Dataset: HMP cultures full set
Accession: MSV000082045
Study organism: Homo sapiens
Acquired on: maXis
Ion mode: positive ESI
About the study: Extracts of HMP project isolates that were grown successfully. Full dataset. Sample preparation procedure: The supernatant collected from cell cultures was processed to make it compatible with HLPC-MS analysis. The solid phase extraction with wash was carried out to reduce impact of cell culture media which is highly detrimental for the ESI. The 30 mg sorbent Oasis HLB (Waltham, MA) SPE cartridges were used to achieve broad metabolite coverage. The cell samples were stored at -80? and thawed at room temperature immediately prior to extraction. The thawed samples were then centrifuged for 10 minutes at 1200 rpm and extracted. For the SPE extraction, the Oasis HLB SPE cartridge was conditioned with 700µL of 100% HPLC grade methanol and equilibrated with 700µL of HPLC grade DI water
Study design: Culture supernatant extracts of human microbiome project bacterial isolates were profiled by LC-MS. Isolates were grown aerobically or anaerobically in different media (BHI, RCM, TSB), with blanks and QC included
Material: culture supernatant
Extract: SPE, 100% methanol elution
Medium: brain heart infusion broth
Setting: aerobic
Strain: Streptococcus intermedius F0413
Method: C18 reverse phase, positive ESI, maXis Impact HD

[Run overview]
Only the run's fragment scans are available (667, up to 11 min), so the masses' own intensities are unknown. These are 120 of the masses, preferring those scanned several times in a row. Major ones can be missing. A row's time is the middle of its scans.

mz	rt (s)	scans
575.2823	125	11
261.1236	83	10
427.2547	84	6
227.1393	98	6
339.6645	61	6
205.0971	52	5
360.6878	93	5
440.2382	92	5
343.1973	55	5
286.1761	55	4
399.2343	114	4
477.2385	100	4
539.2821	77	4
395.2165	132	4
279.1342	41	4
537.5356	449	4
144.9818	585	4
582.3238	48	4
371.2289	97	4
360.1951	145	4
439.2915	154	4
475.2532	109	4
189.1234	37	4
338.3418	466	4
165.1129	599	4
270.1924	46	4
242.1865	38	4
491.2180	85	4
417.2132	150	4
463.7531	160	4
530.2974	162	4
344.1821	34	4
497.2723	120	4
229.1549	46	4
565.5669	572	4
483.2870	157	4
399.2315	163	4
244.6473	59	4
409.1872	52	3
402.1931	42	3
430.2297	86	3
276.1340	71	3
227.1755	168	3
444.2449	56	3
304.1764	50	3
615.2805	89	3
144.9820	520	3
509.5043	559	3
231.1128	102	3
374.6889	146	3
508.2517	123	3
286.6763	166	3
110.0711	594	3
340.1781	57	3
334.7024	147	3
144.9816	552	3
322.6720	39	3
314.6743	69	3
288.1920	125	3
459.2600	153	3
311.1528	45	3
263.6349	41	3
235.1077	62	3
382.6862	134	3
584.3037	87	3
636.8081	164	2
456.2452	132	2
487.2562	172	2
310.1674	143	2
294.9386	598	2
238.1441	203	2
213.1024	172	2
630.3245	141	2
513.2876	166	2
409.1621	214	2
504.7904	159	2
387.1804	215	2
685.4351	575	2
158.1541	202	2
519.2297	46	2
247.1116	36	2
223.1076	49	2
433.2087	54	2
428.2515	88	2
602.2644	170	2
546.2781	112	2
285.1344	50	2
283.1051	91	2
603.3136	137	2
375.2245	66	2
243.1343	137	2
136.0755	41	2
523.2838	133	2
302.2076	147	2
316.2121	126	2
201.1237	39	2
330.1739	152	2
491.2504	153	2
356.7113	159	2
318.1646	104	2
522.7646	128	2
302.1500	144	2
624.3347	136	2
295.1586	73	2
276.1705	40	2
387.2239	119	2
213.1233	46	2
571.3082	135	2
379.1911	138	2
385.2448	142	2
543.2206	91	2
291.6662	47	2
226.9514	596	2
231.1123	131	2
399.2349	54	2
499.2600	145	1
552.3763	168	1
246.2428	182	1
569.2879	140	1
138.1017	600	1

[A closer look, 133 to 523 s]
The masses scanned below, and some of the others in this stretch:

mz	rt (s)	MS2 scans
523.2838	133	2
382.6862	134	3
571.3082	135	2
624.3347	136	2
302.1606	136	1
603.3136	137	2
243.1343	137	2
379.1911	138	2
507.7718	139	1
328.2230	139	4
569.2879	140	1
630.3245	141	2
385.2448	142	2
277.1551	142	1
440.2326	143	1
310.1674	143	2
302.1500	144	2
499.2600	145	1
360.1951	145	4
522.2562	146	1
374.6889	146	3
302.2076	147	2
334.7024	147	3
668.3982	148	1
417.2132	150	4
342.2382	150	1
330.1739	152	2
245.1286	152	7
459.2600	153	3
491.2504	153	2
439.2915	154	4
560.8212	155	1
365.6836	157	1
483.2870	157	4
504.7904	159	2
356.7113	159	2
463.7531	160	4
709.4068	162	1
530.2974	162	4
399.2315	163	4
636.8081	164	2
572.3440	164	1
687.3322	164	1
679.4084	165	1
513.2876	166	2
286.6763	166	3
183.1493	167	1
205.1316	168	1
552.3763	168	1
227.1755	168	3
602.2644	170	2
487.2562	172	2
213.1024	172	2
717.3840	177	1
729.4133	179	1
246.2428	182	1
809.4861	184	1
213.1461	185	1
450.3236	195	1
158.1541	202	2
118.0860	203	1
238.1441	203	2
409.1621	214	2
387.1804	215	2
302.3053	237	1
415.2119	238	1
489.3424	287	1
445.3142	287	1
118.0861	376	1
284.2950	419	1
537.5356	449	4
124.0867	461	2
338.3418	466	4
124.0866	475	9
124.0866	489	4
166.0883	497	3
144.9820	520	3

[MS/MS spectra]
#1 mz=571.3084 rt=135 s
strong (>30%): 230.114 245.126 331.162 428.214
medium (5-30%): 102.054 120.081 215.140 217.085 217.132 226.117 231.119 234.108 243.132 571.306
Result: C25H43N6O9+; most likely C25H42N6O9 as [M+H]+. No structure assigned. A better scan would help confirm this.
Annotated peaks:
- 571.306: precursor
- 243.132: C11H19N2O4+
- 234.108: C8H16N3O5+
- 226.117: C10H16N3O3+
- 217.132: C13H17N2O+
- 217.085: C13H13O3+
- 215.140: C13H17N3+•
- 102.054: C4H8NO2+

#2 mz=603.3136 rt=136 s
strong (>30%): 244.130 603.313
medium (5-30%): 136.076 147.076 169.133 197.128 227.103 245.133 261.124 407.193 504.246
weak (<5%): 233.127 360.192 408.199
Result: [M+H]+ of C29H42N6O8; probably CC(C)C(N)C(=O)N1CCCC1C(=O)NC(Cc1ccc(O)cc1)C(=O)N1CCCC1C(=O)NC(CCC(N)=O)C(=O)O or a near isomer.
Annotated peaks:
- 603.313: precursor
- 504.246: C24H34N5O7+ (C5H9NO lost)
- 261.124: C14H17N2O3+
- 233.127: C13H17N2O2+
- 197.128: C10H17N2O2+
- 169.133: C9H17N2O+
- 147.076: C5H11N2O3+
- 136.076: C8H10NO+

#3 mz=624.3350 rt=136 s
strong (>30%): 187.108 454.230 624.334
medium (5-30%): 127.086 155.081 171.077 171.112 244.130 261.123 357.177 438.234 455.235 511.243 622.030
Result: Ion formula probably C28H46N7O9+.
Annotated peaks:
- 624.334: precursor
- 511.243: C26H33N5O6+•
- 438.234: C20H32N5O6+
- 357.177: C15H25N4O6+
- 261.123: C14H17N2O3+
- 187.108: C8H15N2O3+
- 171.112: C8H15N2O2+
- 171.077: C7H11N2O3+
- 155.081: C7H11N2O2+
- 127.086: C6H11N2O+

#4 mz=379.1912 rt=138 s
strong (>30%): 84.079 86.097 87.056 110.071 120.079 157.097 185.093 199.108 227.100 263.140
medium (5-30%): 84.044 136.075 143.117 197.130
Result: By mass alone: 87.056 C3H7N2O+, 86.097 C5H12N+, 84.044 C4H6NO+. Often a marker: 86.097 (leucine or isoleucine immonium), 84.044 (glutamate or glutamine fragment); isomers are possible.

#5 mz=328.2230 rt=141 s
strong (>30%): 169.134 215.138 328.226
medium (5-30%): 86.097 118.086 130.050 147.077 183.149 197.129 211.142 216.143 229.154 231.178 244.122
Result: Ranked ion formulas (unconfirmed): C16H30N3O4+ 0.25. By mass alone: 169.134 C9H17N2O+, 130.050 C5H8NO3+, 118.086 C5H12NO2+, 86.097 C5H12N+.

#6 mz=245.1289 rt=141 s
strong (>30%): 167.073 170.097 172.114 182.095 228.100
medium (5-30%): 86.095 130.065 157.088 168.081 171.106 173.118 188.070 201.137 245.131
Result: C14H17N2O2+; most likely C14H16N2O2 as [M+H]+. No structure assigned.
Annotated peaks:
- 228.100: C14H14NO2+ (NH3 lost)
- 201.137: C13H17N2+ (CO2 lost)
- 188.070: C11H10NO2+ (C3H7N lost)
- 182.095: C13H12N+ (CH5NO2 lost)
- 168.081: C12H10N+ (C2H7NO2 lost)
- 167.073: C12H9N+•
- 157.088: C11H11N+•
- 130.065: C9H8N+
- 86.095: C5H12N+
Chance of each structure for C14H16N2O2 [M+H]+:
- 36% CC1(C)NC(C(=O)O)Cc2c1[nH]c1ccccc21
- 18% CCC1NC(C(=O)O)Cc2c1[nH]c1ccccc21
- 46% other

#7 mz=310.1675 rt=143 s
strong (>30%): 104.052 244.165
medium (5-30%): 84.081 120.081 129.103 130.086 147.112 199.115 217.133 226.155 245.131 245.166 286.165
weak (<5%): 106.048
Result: Ranked ion formulas (unconfirmed): C13H28NO5S+ 0.10. By mass alone: 129.103 C6H13N2O+, 84.081 C5H10N+.

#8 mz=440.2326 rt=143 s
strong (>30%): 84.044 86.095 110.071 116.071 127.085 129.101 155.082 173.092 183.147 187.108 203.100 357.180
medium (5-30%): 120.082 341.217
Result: By mass alone: 116.071 C5H10NO2+, 86.095 C5H12N+, 84.044 C4H6NO+. Often a marker: 86.095 (leucine or isoleucine immonium), 84.044 (glutamate or glutamine fragment); isomers are possible.

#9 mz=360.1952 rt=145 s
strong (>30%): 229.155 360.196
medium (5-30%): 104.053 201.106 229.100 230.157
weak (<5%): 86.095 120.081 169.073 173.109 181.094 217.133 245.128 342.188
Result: C16H30N3O4S+; most likely C16H29N3O4S as [M+H]+. No structure assigned.
Annotated peaks:
- 360.196: precursor
- 229.155: C11H21N2O3+
- 229.100: C10H17N2O2S+
- 201.106: C9H17N2OS+
- 104.053: C4H10NS+
Chance of each structure for C16H29N3O4S [M+H]+:
- 26% Met-Pro-Ile, CCC(C)C(NC(=O)C1CCCN1C(=O)C(N)CCSC)C(=O)O
- 21% Met-Pro-Leu, CSCCC(N)C(=O)N1CCCC1C(=O)NC(CC(C)C)C(=O)O
- 53% other

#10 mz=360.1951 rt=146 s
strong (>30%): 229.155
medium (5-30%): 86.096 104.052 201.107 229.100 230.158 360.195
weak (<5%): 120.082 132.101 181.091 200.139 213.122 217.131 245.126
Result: C16H30N3O4S+; most likely C16H29N3O4S as [M+H]+. No structure assigned.
Annotated peaks:
- 360.195: precursor
- 229.155: C11H21N2O3+
- 229.100: C10H17N2O2S+
- 104.052: C4H10NS+
- 86.096: C5H12N+
Chance of each structure for C16H29N3O4S [M+H]+:
- 26% Met-Pro-Ile, CCC(C)C(NC(=O)C1CCCN1C(=O)C(N)CCSC)C(=O)O
- 21% Met-Pro-Leu, CSCCC(N)C(=O)N1CCCC1C(=O)NC(CC(C)C)C(=O)O
- 53% other

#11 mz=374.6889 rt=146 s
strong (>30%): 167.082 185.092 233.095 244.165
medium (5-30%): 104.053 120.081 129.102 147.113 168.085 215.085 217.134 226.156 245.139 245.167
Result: By mass alone: 129.102 C6H13N2O+.

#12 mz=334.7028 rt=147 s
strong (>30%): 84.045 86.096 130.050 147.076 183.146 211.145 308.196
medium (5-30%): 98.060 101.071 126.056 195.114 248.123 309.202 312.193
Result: By mass alone: 130.050 C5H8NO3+, 101.071 C4H9N2O+, 86.096 C5H12N+, 84.045 C4H6NO+. Often a marker: 86.096 (leucine or isoleucine immonium), 84.045 (glutamate or glutamine fragment); isomers are possible.

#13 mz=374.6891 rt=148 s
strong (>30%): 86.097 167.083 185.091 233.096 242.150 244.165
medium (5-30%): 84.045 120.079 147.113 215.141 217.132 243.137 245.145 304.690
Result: By mass alone: 86.097 C5H12N+, 84.045 C4H6NO+. Often a marker: 86.097 (leucine or isoleucine immonium), 84.045 (glutamate or glutamine fragment); isomers are possible.

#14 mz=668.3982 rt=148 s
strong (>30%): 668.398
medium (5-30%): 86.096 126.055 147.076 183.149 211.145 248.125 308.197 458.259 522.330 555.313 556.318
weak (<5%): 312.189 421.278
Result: [M+H]+ of C31H53N7O9; a weak lead is CCC(C)C(N)C(=O)N1CCCC1C(=O)N1CCCC1C(=O)NC(CC(C)C)C(=O)NC(C(=O)NC(CCC(N)=O)C(=O)O)C(C)O or something close to it. Class: Polypeptides.
Annotated peaks:
- 668.398: precursor
- 458.259: C20H36N5O7+
- 308.197: C16H26N3O3+
- 211.145: C11H19N2O2+
- 183.149: C10H19N2O+
- 147.076: C5H11N2O3+
- 126.055: C6H8NO2+
- 86.096: C5H12N+
Chance of each structure for C31H53N7O9 [M+H]+:
- 24% CCC(C)C(N)C(=O)N1CCCC1C(=O)N1CCCC1C(=O)NC(CC(C)C)C(=O)NC(C(=O)NC(CCC(N)=O)C(=O)O)C(C)O
- 76% other

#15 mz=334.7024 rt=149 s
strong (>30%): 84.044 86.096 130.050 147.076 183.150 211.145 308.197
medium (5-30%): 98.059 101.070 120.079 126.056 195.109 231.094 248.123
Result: By mass alone: 130.050 C5H8NO3+, 126.056 C6H8NO2+, 101.070 C4H9N2O+, 86.096 C5H12N+, 84.044 C4H6NO+. Often a marker: 86.096 (leucine or isoleucine immonium), 84.044 (glutamate or glutamine fragment); isomers are possible.

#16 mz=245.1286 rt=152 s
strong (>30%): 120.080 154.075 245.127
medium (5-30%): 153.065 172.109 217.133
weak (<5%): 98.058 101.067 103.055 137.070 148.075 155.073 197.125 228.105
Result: The ion is C14H17N2O2+. Class: Carboxylic acids and derivatives. A better scan would help confirm this.
Annotated peaks:
- 245.127: precursor
- 217.133: C13H17N2O+ (CO lost)
- 153.065: C7H9N2O2+ (C7H8 lost)
- 148.075: C9H10NO+ (C5H7NO lost)
- 137.070: C7H9N2O+
- 103.055: C8H7+

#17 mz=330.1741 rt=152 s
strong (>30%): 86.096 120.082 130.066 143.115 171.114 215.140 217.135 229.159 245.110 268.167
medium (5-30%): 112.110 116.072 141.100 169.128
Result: By mass alone: 130.066 C9H8N+, 86.096 C5H12N+. Often a marker: 130.066 (indole methylene), 86.096 (leucine or isoleucine immonium); isomers are possible.

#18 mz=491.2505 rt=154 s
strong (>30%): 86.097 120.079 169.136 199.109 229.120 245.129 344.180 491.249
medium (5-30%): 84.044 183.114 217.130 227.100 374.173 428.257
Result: Ion formula probably C24H35N4O7+.
Annotated peaks:
- 491.249: precursor
- 344.180: C15H26N3O6+
- 245.129: C14H17N2O2+
- 199.109: C12H13N3+•
- 86.097: C5H12N+
- 84.044: C4H6NO+

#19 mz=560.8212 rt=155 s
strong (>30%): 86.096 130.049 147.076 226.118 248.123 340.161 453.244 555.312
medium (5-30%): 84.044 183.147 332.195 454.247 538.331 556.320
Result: By mass alone: 130.049 C5H8NO3+, 86.096 C5H12N+, 84.044 C4H6NO+. Often a marker: 86.096 (leucine or isoleucine immonium), 84.044 (glutamate or glutamine fragment); isomers are possible.

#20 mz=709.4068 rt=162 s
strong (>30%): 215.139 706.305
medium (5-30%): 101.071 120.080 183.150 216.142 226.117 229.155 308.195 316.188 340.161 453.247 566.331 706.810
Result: By mass alone: 101.071 C4H9N2O+.

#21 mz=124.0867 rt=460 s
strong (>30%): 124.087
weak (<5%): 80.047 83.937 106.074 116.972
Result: C6H10N3+; most likely C6H9N3 as [M+H]+. No structure assigned.

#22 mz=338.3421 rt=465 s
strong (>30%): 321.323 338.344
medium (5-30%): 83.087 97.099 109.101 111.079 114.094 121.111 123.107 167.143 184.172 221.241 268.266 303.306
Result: Mass differences fit H2O + NH3 to 303.306. By mass alone: 109.101 C8H13+.

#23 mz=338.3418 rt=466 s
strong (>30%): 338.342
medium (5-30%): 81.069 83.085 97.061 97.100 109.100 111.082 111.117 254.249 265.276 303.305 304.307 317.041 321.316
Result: Probably FA 22:1 amide, C22H43NO, as [M+H]+.

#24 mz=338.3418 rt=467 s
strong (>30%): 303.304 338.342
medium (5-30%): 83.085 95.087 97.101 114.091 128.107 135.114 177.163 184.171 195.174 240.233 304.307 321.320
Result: Probably FA 22:1 amide, C22H43NO, as [M+H]+.
Annotated peaks:
- 338.342: precursor
- 303.304: C22H39+ (H2O + NH3 lost)
- 240.233: C15H30NO+ (C7H14 lost)
- 195.174: C13H23O+
- 177.163: C13H21+
- 128.107: C7H14NO+
- 114.091: C6H12NO+
- 97.101: C7H13+
- 83.085: C6H11+

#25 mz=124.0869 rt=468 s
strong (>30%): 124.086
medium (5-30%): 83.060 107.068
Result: The ion is C6H10N3+. A better scan would help confirm this.
Annotated peaks:
- 124.086: precursor
- 83.060: C4H7N2+ (C2H3N lost)

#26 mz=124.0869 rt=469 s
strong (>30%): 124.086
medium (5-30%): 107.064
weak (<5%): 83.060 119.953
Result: C6H10N3+; most likely C6H9N3 as [M+H]+. No structure assigned.

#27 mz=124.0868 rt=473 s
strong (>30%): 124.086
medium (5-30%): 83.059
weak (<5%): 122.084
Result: The ion is C6H10N3+. A better scan would help confirm this.

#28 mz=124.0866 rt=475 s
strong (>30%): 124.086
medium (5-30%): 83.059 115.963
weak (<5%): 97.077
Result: Ion formula probably C6H10N3+. A better scan would help confirm this.

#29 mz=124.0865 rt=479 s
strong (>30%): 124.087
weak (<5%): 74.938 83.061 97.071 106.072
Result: The ion is C6H10N3+.

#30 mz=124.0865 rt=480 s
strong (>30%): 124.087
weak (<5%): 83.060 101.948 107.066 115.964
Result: Ion formula probably C6H10N3+.

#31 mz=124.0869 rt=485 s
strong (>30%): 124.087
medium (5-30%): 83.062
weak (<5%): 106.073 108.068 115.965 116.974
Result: The ion is C6H10N3+. A better scan would help confirm this.

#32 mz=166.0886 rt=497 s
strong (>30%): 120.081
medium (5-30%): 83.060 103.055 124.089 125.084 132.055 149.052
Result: By mass alone: 103.055 C8H7+.

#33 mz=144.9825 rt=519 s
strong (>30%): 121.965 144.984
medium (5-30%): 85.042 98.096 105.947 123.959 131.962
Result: Reads as inorganic or metal-containing ion.

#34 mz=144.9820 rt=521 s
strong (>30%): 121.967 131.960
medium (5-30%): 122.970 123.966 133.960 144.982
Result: Reads as inorganic or metal-containing ion.

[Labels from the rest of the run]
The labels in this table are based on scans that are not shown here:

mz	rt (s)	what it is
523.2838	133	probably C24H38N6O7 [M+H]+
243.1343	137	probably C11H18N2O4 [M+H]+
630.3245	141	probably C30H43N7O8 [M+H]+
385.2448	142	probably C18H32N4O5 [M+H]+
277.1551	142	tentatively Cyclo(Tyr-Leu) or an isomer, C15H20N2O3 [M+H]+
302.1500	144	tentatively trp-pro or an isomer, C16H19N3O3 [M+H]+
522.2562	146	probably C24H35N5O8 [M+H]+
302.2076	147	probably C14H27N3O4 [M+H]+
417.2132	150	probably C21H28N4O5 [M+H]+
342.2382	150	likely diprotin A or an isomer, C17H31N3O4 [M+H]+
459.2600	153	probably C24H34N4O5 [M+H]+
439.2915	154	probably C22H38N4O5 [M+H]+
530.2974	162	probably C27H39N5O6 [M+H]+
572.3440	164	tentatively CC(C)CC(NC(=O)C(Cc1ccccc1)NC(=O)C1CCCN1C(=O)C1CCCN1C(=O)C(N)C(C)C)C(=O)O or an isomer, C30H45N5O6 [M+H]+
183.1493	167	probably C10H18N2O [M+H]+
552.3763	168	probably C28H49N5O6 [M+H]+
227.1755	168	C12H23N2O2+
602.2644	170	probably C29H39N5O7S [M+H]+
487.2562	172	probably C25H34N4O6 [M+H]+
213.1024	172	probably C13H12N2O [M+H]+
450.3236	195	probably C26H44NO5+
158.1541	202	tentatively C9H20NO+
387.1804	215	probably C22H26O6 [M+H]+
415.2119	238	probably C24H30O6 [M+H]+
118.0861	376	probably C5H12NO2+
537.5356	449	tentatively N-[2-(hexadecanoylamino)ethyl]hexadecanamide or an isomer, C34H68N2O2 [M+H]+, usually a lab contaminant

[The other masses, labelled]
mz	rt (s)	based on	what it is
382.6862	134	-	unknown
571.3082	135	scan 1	probably C25H42N6O9 [M+H]+
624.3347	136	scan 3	tentatively C28H46N7O9+
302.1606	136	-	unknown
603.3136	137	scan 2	likely CC(C)C(N)C(=O)N1CCCC1C(=O)NC(Cc1ccc(O)cc1)C(=O)N1CCCC1C(=O)NC(CCC(N)=O)C(=O)O or an isomer, C29H42N6O8 [M+H]+
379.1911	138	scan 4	unknown
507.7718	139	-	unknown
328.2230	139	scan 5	unknown
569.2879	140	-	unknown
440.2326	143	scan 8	unknown
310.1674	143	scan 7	unknown
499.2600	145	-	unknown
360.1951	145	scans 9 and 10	probably C16H29N3O4S [M+H]+
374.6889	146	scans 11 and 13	unknown
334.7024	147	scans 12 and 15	unknown
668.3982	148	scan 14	tentatively CCC(C)C(N)C(=O)N1CCCC1C(=O)N1CCCC1C(=O)NC(CC(C)C)C(=O)NC(C(=O)NC(CCC(N)=O)C(=O)O)C(C)O or an isomer, C31H53N7O9 [M+H]+
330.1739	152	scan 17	unknown
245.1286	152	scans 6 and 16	probably C14H16N2O2 [M+H]+
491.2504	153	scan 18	tentatively C24H35N4O7+
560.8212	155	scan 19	unknown
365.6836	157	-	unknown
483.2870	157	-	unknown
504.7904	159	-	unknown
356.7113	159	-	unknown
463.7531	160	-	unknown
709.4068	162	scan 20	unknown
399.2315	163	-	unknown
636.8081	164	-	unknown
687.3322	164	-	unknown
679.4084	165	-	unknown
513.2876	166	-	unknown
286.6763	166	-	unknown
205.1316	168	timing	probably [M+Na]+ of the molecule that gives 183.1493 (C10H18N2O)
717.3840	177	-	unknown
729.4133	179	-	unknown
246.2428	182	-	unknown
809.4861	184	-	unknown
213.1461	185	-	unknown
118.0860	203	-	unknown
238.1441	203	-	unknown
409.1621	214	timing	probably [M+Na]+ of the molecule that gives 387.1804 (C22H26O6)
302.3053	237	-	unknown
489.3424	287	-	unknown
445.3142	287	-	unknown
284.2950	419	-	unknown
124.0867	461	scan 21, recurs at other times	probably C6H9N3 [M+H]+ (perhaps background, or a peak's tail)
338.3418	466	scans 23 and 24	likely FA 22:1 amide, C22H43NO [M+H]+, usually a lab contaminant
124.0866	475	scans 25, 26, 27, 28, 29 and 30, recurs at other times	probably C6H9N3 [M+H]+ (perhaps background, or a peak's tail)
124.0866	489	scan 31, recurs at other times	probably C6H10N3+ (perhaps background, or a peak's tail)
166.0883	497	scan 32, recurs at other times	unknown (perhaps background, or a peak's tail)
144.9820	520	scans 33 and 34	probably an inorganic or metal-containing ion

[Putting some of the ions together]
- At 167 s, 2 masses probably come from one molecule, C10H18N2O: 183.1493 [M+H]+ and 205.1316 [M+Na]+.
- At 215 s, 2 masses probably come from one molecule, C22H26O6: 387.1804 [M+H]+ and 409.1621 [M+Na]+.